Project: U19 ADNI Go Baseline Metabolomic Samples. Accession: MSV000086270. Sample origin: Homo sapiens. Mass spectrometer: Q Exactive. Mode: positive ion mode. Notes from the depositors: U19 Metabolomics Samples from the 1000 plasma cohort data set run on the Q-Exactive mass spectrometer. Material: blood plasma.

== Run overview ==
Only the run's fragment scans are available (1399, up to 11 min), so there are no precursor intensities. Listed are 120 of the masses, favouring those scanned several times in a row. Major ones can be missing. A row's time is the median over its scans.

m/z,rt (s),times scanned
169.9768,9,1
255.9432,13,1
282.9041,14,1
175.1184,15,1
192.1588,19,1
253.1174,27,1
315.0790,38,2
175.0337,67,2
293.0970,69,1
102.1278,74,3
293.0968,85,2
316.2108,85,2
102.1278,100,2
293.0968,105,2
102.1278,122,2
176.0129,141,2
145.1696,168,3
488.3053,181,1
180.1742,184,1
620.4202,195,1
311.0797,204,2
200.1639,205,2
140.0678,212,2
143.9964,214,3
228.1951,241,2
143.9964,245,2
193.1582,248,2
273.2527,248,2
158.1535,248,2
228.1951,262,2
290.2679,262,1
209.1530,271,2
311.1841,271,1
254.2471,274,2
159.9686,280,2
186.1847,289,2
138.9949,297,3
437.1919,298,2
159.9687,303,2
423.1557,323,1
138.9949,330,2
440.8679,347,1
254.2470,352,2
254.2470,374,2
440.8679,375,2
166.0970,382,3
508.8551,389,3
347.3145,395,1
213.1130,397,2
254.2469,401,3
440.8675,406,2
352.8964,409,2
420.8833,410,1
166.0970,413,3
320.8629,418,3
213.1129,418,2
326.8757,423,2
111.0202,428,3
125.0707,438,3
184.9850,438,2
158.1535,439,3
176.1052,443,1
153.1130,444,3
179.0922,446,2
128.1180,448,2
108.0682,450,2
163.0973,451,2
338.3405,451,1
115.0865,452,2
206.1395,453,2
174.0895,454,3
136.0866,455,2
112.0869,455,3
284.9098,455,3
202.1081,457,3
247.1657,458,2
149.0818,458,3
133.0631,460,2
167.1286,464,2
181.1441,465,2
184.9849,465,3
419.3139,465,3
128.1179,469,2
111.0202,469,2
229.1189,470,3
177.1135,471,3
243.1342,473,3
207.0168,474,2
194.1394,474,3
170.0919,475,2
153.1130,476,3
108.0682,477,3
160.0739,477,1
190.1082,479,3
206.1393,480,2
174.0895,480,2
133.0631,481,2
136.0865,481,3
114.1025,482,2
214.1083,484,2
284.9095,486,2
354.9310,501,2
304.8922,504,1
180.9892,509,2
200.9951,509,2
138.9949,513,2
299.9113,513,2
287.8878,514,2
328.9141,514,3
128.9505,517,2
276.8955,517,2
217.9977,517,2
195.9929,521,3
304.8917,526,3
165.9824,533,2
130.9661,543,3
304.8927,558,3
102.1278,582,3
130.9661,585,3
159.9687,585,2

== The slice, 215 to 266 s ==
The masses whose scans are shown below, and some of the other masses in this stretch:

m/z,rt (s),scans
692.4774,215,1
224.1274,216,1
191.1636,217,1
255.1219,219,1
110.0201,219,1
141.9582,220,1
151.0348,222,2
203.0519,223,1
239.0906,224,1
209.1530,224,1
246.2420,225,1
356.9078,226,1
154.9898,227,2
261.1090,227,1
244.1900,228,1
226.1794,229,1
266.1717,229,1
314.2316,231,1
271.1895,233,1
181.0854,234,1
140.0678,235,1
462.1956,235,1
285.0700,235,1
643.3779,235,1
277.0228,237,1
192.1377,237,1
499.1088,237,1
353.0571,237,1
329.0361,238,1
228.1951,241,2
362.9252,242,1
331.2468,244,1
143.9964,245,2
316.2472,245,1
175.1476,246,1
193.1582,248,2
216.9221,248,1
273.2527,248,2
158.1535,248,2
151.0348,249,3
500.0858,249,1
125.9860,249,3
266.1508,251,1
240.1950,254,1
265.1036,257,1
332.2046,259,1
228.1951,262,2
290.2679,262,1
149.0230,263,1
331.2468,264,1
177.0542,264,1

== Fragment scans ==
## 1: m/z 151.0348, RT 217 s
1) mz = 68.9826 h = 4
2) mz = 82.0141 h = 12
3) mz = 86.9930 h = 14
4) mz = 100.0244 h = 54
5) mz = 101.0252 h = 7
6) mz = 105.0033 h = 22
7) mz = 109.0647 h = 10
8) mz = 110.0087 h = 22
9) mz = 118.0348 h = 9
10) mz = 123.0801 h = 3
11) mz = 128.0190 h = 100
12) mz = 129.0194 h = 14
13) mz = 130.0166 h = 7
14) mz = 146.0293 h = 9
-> Probably not a sample metabolite as such: magnesium adduct ion, MgC5H7N2O2+. Estimated probability 0.79.

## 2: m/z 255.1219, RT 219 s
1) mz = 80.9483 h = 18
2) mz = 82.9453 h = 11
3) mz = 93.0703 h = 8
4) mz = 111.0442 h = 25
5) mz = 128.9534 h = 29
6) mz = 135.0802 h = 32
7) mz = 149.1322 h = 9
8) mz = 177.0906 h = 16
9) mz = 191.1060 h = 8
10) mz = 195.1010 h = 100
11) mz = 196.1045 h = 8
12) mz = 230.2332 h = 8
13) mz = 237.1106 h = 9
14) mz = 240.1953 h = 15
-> C13H19O5+; most likely C13H18O5 as [M+H]+. No structure assigned. A better scan would help confirm this. Estimated probability 0.78.
Annotated peaks:
  93.0703 = C7H9+
  111.0442 = C6H7O2+
  135.0802 = C9H11O+
  149.1322 = C11H17+
  177.0906 = C11H13O2+ loss of C2H6O3
  191.1060 = C12H15O2+ loss of CH2O2 + H2O
  195.1010 = C11H15O3+ loss of C2H4O2

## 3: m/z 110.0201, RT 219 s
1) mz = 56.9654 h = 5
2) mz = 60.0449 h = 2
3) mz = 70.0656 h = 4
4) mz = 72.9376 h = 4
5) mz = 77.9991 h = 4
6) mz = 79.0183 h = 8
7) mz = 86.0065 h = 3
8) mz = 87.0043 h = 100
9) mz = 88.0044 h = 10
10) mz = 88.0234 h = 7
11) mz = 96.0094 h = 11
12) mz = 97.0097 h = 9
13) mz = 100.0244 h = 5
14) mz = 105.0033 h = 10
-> Reads as inorganic or metal-containing ion. Estimated probability 0.91.

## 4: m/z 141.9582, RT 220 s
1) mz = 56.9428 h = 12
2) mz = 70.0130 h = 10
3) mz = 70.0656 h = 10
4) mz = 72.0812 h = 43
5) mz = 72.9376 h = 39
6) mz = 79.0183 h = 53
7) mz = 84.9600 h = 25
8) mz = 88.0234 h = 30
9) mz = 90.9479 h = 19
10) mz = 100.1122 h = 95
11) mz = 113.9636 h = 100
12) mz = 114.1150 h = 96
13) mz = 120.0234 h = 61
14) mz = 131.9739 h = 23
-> Probably not a sample metabolite as such: iron adduct ion, FeC3H4NO2+. A better scan would help confirm this. Estimated probability 0.95.

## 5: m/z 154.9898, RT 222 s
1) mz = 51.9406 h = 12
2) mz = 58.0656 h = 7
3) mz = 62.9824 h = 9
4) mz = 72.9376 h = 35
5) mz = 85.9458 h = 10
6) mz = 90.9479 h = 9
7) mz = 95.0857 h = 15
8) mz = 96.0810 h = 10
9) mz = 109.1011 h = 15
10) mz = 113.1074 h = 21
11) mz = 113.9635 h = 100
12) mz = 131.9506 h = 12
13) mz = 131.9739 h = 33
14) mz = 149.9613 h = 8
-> Probably not a sample metabolite as such: iron adduct ion, FeC4H7N2O+. Estimated probability 0.94.

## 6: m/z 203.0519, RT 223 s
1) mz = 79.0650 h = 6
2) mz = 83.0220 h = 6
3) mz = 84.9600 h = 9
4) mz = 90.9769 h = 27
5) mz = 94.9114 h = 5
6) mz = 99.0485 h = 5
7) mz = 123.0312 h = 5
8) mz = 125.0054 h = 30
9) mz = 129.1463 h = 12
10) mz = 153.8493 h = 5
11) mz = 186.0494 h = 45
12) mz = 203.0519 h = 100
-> Likely Diphenylsulfoxide, [O-][S+](c1ccccc1)c1ccccc1 (C12H10OS, [M+H]+).

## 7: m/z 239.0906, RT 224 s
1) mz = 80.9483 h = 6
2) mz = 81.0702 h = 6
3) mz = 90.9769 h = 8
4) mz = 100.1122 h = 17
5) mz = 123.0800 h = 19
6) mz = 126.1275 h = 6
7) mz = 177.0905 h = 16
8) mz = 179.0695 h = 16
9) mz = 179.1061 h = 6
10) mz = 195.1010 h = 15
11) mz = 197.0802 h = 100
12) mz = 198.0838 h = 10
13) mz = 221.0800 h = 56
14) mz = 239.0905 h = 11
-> C12H15O5+; most likely C12H14O5 as [M+H]+. No structure assigned. Estimated probability 0.94.
Annotated peaks:
  81.0702 = C6H9+
  123.0800 = C8H11O+
  177.0905 = C11H13O2+ loss of CH2O3
  179.0695 = C10H11O3+ loss of C2H4O2
  195.1010 = C11H15O3+ loss of CO2
  197.0802 = C10H13O4+ loss of C2H2O
  221.0800 = C12H13O4+ loss of H2O
  239.0905 = precursor

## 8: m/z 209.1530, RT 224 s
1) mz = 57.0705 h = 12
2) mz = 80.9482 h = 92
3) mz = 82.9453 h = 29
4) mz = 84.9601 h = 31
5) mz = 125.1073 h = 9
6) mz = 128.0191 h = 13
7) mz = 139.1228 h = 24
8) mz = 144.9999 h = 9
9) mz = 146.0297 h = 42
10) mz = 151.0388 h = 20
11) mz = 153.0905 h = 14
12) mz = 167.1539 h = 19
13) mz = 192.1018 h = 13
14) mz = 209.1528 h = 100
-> Ion formula C13H21O2+; adduct and structure open. A better scan would help confirm this. Much of the strong signal is not assigned to this ion.

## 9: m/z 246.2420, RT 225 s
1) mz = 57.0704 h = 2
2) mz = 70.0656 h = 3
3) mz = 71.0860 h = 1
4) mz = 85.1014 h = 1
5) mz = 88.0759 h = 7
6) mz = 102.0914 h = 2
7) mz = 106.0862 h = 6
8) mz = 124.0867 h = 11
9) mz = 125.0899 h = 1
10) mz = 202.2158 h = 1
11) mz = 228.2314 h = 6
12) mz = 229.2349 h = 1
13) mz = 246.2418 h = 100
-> Ion formula C14H32NO2+; adduct and structure open. Estimated probability 1.00.
Annotated peaks:
  57.0704 = C4H9+
  71.0860 = C5H11+
  85.1014 = C6H13+
  202.2158 = C12H28NO+ loss of C2H4O
  228.2314 = C14H30NO+ loss of H2O
  246.2418 = precursor

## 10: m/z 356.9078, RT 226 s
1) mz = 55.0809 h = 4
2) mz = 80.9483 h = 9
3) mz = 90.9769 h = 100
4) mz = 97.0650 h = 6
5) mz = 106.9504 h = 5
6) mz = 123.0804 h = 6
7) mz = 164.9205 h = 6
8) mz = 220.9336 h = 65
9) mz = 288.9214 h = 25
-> By mass alone: 123.0804 C8H11O+, 97.0650 C6H9O+.

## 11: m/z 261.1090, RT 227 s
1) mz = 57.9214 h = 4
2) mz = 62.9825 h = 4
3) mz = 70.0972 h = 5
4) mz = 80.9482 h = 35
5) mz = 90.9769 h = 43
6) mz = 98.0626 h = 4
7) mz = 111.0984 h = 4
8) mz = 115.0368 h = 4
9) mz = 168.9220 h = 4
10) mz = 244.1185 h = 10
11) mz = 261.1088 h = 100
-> Ion formula C13H18NaO4+; adduct and structure open. Another ion of the same compound would help confirm this.

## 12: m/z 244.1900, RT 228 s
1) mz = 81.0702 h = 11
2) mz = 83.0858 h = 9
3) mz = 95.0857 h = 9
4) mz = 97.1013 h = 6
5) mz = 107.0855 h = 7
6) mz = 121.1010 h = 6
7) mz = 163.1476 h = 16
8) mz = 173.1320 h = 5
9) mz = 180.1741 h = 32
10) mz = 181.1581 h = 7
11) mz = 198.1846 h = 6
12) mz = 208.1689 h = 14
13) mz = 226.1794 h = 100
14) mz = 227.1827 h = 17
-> C13H26NO3+; most likely C13H25NO3 as [M+H]+. No structure assigned. Estimated probability 0.98. Likely class: Fatty Acyls.
Annotated peaks:
  81.0702 = C6H9+
  83.0858 = C6H11+
  95.0857 = C7H11+
  97.1013 = C7H13+
  107.0855 = C8H11+
  121.1010 = C9H13+
  163.1476 = C12H19+
  173.1320 = C13H17+
  180.1741 = C12H22N+ loss of CH2O2 + H2O
  181.1581 = C12H21O+ loss of CH5NO2
  198.1846 = C12H24NO+ loss of CH2O2
  208.1689 = C13H22NO+ loss of 2 H2O
  226.1794 = C13H24NO2+ loss of H2O
Possible structures for C13H25NO3 [M+H]+ (probability):
  13-amino-13-oxotridecanoic acid, NC(=O)CCCCCCCCCCCC(=O)O (in silico): 0.21
  none of these: 0.79

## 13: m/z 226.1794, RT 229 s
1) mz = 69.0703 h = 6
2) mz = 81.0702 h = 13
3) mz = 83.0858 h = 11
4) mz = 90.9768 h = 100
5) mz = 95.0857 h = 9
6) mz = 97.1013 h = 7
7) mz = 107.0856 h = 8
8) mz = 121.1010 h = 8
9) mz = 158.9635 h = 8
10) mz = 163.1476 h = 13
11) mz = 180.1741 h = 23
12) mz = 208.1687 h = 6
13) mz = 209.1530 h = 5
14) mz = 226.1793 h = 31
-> Appears at about the same time as scan 12, and the two masses fit one molecule, C13H25NO3, as [M+H]+ there and [M+H-H2O]+ here. That would make the ion C13H24NO2+.

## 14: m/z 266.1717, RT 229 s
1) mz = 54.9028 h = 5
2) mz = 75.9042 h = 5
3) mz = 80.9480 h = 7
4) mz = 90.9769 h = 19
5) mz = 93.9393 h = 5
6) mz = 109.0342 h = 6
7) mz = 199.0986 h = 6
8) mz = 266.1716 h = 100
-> Elutes with scan 12, and together they fit one molecule, C13H25NO3, as [M+H]+ there and [M+Na]+ here. That would make the ion C13H25NNaO3+.

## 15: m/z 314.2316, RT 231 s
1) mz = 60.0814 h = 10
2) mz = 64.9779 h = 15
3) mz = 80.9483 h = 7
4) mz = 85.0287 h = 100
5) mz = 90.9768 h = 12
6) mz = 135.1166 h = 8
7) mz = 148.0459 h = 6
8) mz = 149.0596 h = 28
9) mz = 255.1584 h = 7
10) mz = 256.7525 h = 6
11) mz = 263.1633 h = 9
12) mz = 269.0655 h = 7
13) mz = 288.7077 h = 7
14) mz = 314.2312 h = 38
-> Lipid: CAR 10:1 (C17H31NO4, [M+H]+). Double-bond position and branching are not determined.
Annotated peaks:
  60.0814 = C3H10N+
  85.0287 = C4H5O2+
  135.1166 = C10H15+
  149.0596 = C9H9O2+
  255.1584 = C14H23O4+ loss of C3H9N
  314.2312 = precursor

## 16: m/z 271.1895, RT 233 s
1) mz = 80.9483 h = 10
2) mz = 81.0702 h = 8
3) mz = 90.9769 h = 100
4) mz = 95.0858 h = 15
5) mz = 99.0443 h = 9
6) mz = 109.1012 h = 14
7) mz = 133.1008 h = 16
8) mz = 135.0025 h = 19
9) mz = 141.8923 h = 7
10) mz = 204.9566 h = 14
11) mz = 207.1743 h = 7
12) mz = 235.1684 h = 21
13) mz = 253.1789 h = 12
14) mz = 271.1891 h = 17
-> Ion formula C15H27O4+; adduct and structure open. A better scan would help confirm this. Much of the strong signal is not assigned to this ion.

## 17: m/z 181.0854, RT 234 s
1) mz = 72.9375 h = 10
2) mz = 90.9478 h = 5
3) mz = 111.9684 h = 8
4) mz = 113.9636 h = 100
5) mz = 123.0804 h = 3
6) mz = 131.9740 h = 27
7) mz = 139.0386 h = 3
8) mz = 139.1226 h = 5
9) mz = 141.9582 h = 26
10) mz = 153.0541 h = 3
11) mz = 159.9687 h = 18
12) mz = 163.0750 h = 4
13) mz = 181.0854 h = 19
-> Tentative composition C10H13O3+. Much of the strong signal is not assigned to this ion.

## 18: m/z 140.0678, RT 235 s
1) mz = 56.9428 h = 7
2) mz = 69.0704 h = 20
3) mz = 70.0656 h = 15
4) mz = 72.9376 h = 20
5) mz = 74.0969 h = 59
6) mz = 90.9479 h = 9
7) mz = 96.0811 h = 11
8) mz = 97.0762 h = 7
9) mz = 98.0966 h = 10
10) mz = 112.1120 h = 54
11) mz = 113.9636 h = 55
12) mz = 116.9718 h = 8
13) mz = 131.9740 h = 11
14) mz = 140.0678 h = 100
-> Tentative composition C5H11NNaO2+. This spectrum alone may not be enough to confirm it.

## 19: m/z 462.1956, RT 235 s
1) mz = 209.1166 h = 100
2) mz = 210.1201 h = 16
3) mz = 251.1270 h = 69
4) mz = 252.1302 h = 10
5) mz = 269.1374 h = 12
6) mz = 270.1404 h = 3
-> C20H32NO11+; most likely C20H28O11 as [M+NH4]+. No structure assigned. Estimated probability 0.99.
Annotated peaks:
  209.1166 = C12H17O3+
  251.1270 = C14H19O4+
  269.1374 = C14H21O5+

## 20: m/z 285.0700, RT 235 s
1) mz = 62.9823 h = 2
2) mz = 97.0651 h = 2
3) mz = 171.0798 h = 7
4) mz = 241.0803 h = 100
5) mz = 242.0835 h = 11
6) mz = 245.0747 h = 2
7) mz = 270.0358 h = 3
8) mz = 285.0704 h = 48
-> Reads as inorganic or metal-containing ion. A better scan would help confirm this. Estimated probability 0.78.

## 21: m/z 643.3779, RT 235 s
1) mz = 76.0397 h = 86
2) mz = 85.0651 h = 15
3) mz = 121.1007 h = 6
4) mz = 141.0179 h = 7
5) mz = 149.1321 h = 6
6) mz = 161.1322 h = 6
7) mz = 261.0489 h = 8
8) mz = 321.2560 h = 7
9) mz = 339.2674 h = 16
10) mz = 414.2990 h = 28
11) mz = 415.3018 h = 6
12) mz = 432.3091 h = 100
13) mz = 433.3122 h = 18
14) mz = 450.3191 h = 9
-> [M+NH4]+ of C32H51NO11; a weak lead is Glycochenodeoxycholic acid 3-glucuronide, CC(CCC(=O)NCC(=O)O)C1CCC2C3C(O)CC4CC(OC5OC(C(=O)O)C(O)C(O)C5O)CCC4(C)C3CCC12C or something close to it. Estimated probability 0.52. Likely class: Steroids and steroid derivatives.
Annotated peaks:
  76.0397 = C2H6NO2+
  85.0651 = C5H9O+
  121.1007 = C9H13+
  141.0179 = C6H5O4+
  149.1321 = C11H17+
  161.1322 = C12H17+
  339.2674 = C24H35O+
  414.2990 = C26H40NO3+
  432.3091 = C26H42NO4+
Possible structures for C32H51NO11 [M+NH4]+ (probability):
  Glycochenodeoxycholic acid 3-glucuronide, CC(CCC(=O)NCC(=O)O)C1CCC2C3C(O)CC4CC(OC5OC(C(=O)O)C(O)C(O)C5O)CCC4(C)C3CCC12C: 0.33
  none of these: 0.67

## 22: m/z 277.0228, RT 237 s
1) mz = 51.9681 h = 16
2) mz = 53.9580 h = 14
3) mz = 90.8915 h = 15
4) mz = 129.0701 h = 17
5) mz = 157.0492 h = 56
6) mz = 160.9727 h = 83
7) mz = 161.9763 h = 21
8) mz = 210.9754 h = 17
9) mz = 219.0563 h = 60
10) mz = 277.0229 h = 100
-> Reads as inorganic or metal-containing ion. Estimated probability 0.65.

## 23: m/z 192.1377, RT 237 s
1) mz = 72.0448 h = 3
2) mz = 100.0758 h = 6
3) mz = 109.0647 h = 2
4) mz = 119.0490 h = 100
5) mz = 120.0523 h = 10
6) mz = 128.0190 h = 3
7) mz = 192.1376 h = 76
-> Ion formula C12H18NO+; adduct and structure open. Estimated probability 1.00.
Annotated peaks:
  100.0758 = C5H10NO+ loss of C7H8
  119.0490 = C8H7O+ loss of C4H11N
  192.1376 = precursor

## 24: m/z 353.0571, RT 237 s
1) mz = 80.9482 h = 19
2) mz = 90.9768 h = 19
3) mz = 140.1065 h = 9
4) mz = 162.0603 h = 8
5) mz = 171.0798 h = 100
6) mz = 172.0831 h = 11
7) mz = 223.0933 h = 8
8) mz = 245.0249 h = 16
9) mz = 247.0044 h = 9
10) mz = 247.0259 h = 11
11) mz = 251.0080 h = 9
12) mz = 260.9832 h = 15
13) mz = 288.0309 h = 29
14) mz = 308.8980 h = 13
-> By mass alone: 171.0798 C12H11O+, 140.1065 C8H14NO+.

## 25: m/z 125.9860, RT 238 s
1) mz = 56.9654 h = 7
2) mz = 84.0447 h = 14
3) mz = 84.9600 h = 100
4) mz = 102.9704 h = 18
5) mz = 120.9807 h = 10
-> Probably not a sample metabolite as such: calcium adduct ion, CaC3H4NO2+. Estimated probability 0.65.

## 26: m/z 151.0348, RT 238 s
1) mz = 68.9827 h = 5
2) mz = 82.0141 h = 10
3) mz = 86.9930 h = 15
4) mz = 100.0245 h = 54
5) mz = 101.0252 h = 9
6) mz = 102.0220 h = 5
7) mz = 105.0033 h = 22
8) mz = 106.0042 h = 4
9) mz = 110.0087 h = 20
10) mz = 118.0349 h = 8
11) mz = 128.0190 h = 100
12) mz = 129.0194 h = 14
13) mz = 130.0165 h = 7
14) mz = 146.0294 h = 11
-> Probably not a sample metabolite as such: magnesium adduct ion, MgC5H7N2O2+. Estimated probability 0.79.

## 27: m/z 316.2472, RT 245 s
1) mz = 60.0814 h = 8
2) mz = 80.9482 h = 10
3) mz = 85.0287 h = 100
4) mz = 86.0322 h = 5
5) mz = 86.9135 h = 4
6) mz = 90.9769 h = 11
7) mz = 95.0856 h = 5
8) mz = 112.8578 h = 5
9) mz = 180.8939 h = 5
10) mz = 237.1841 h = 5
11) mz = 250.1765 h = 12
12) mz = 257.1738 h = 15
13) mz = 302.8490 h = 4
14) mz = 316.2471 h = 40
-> acylcarnitine; CAR 10:0; C17H33NO4; [M+H]+. The spectrum gives chain length, not branching or attachment site.
Annotated peaks:
  60.0814 = C3H10N+
  85.0287 = C4H5O2+
  95.0856 = C7H11+
  237.1841 = C15H25O2+
  257.1738 = C14H25O4+ loss of C3H9N
  316.2471 = precursor

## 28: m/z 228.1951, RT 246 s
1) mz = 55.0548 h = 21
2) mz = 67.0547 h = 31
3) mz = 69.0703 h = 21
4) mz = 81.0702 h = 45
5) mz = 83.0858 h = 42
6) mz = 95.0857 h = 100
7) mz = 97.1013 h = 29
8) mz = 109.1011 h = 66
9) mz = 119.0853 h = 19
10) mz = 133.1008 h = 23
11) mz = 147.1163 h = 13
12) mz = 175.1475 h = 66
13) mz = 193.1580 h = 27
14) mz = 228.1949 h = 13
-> Ion formula C13H26NO2+; adduct and structure open. Estimated probability 1.00.
Annotated peaks:
  55.0548 = C4H7+
  67.0547 = C5H7+
  69.0703 = C5H9+
  81.0702 = C6H9+
  83.0858 = C6H11+
  95.0857 = C7H11+
  97.1013 = C7H13+
  109.1011 = C8H13+
  119.0853 = C9H11+
  133.1008 = C10H13+
  147.1163 = C11H15+
  175.1475 = C13H19+ loss of 2 H2O + NH3
  193.1580 = C13H21O+ loss of H2O + NH3
  228.1949 = precursor

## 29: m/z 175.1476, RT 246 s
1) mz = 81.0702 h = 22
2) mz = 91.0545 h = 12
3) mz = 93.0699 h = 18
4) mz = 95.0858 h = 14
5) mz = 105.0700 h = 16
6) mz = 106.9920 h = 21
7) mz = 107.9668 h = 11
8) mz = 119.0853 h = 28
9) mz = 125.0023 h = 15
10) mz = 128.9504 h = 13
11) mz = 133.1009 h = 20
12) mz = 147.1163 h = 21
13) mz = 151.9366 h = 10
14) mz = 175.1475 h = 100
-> Ion formula C13H19+; adduct and structure open. May be an in-source fragment. Estimated probability 1.00.
Annotated peaks:
  81.0702 = C6H9+ loss of C7H10
  91.0545 = C7H7+ loss of C6H12
  93.0699 = C7H9+ loss of C6H10
  95.0858 = C7H11+ loss of C6H8
  105.0700 = C8H9+ loss of C5H10
  119.0853 = C9H11+ loss of C4H8
  133.1009 = C10H13+ loss of C3H6
  147.1163 = C11H15+ loss of C2H4
  175.1475 = precursor

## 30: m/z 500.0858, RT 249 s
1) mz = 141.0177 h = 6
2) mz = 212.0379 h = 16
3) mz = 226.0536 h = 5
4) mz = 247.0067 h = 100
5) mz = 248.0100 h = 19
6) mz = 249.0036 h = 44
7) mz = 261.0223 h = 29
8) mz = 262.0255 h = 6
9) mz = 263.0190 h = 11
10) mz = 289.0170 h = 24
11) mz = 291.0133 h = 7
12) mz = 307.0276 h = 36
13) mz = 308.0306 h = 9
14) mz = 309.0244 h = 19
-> C22H24Cl2NO8+; most likely C22H20Cl2O8 as [M+NH4]+. No structure assigned. Estimated probability 0.86.
Annotated peaks:
  141.0177 = C6H5O4+
  212.0379 = C14H9Cl+•
  247.0067 = C14H9Cl2+
  261.0223 = C15H11Cl2+
  263.0190 = C12H7O7+
  289.0170 = C16H11Cl2O+
  291.0133 = C13H7O8+
  307.0276 = C16H13Cl2O2+
  309.0244 = C10H12ClNO8+•

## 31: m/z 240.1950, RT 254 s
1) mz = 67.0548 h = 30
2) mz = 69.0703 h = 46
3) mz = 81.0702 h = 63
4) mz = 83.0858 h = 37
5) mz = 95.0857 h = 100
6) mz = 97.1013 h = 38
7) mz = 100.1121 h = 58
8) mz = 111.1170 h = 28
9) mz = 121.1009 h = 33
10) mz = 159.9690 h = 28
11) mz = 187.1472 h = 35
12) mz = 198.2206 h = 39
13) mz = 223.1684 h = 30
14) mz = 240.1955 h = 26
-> Ion formula C14H26NO2+; adduct and structure open. Estimated probability 0.99.
Annotated peaks:
  67.0548 = C5H7+
  69.0703 = C5H9+
  81.0702 = C6H9+
  83.0858 = C6H11+
  95.0857 = C7H11+
  97.1013 = C7H13+
  111.1170 = C8H15+
  121.1009 = C9H13+
  187.1472 = C14H19+ loss of 2 H2O + NH3
  223.1684 = C14H23O2+ loss of NH3
  240.1955 = precursor

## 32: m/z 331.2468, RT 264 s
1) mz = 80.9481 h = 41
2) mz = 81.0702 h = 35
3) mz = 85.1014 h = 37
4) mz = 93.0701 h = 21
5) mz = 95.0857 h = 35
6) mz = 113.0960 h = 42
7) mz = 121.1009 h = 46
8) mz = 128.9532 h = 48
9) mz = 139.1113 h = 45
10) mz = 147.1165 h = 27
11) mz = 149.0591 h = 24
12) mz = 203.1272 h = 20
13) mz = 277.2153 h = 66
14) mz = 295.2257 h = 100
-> C18H35O5+; most likely C18H34O5 as [M+H]+. No structure assigned. Estimated probability 0.96.
Annotated peaks:
  81.0702 = C6H9+
  85.1014 = C6H13+
  93.0701 = C7H9+
  95.0857 = C7H11+
  113.0960 = C7H13O+
  121.1009 = C9H13+
  139.1113 = C9H15O+
  147.1165 = C11H15+
  149.0591 = C9H9O2+
  203.1272 = C10H19O4+
  277.2153 = C18H29O2+ loss of 3 H2O
  295.2257 = C18H31O3+ loss of 2 H2O

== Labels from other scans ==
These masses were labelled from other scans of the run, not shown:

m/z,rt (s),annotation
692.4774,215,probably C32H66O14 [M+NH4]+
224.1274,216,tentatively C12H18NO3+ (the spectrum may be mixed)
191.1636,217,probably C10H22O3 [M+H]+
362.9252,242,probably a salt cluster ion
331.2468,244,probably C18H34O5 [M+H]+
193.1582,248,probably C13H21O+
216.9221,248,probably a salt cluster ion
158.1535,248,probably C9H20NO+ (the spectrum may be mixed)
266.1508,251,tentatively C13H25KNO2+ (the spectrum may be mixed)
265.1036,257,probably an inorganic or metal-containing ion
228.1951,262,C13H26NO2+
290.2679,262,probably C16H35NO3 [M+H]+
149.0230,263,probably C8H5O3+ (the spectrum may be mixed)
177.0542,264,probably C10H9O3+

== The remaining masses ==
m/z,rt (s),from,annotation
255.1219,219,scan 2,probably C13H18O5 [M+H]+
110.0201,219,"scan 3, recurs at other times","probably an inorganic or metal-containing ion (perhaps background, or a peak's tail)"
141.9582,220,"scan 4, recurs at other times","probably an iron adduct ion (perhaps background, or a peak's tail)"
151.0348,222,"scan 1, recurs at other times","probably a magnesium adduct ion (perhaps background, or a peak's tail)"
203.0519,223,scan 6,"likely Diphenylsulfoxide, C12H10OS [M+H]+, usually a lab contaminant"
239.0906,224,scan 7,probably C12H14O5 [M+H]+
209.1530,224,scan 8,probably C13H21O2+ (the spectrum may be mixed)
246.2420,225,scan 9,C14H32NO2+
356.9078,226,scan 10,no label
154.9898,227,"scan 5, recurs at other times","probably an iron adduct ion (perhaps background, or a peak's tail)"
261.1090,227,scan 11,probably C13H18NaO4+
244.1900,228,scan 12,probably C13H25NO3 [M+H]+
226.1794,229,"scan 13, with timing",probably [M+H-H2O]+ of the molecule that gives 244.1900 (C13H25NO3)
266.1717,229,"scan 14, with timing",probably [M+Na]+ of the molecule that gives 244.1900 (C13H25NO3)
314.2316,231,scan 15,"CAR 10:1, C17H31NO4 [M+H]+"
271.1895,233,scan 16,probably C15H27O4+ (the spectrum may be mixed)
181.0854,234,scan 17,tentatively C10H13O3+ (the spectrum may be mixed)
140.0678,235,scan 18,tentatively C5H11NNaO2+
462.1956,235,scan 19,probably C20H28O11 [M+NH4]+
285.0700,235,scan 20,probably an inorganic or metal-containing ion
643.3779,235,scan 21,"tentatively Glycochenodeoxycholic acid 3-glucuronide or an isomer, C32H51NO11 [M+NH4]+"
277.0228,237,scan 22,probably an inorganic or metal-containing ion
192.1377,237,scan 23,C12H18NO+
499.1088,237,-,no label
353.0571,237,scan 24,no label
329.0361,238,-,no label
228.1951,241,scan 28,C13H26NO2+
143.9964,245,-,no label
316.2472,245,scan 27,"CAR 10:0, C17H33NO4 [M+H]+"
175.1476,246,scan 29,C13H19+
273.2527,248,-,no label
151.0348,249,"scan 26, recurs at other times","probably a magnesium adduct ion (perhaps background, or a peak's tail)"
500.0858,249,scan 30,probably C22H20Cl2O8 [M+NH4]+
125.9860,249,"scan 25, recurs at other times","probably a calcium adduct ion (perhaps background, or a peak's tail)"
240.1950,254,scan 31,C14H26NO2+
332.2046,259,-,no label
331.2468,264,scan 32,probably C18H34O5 [M+H]+

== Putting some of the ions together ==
- At 228 s, 3 masses probably come from one molecule, C13H25NO3: 244.1900 [M+H]+, 266.1717 [M+Na]+ and 226.1794 [M+H-H2O]+.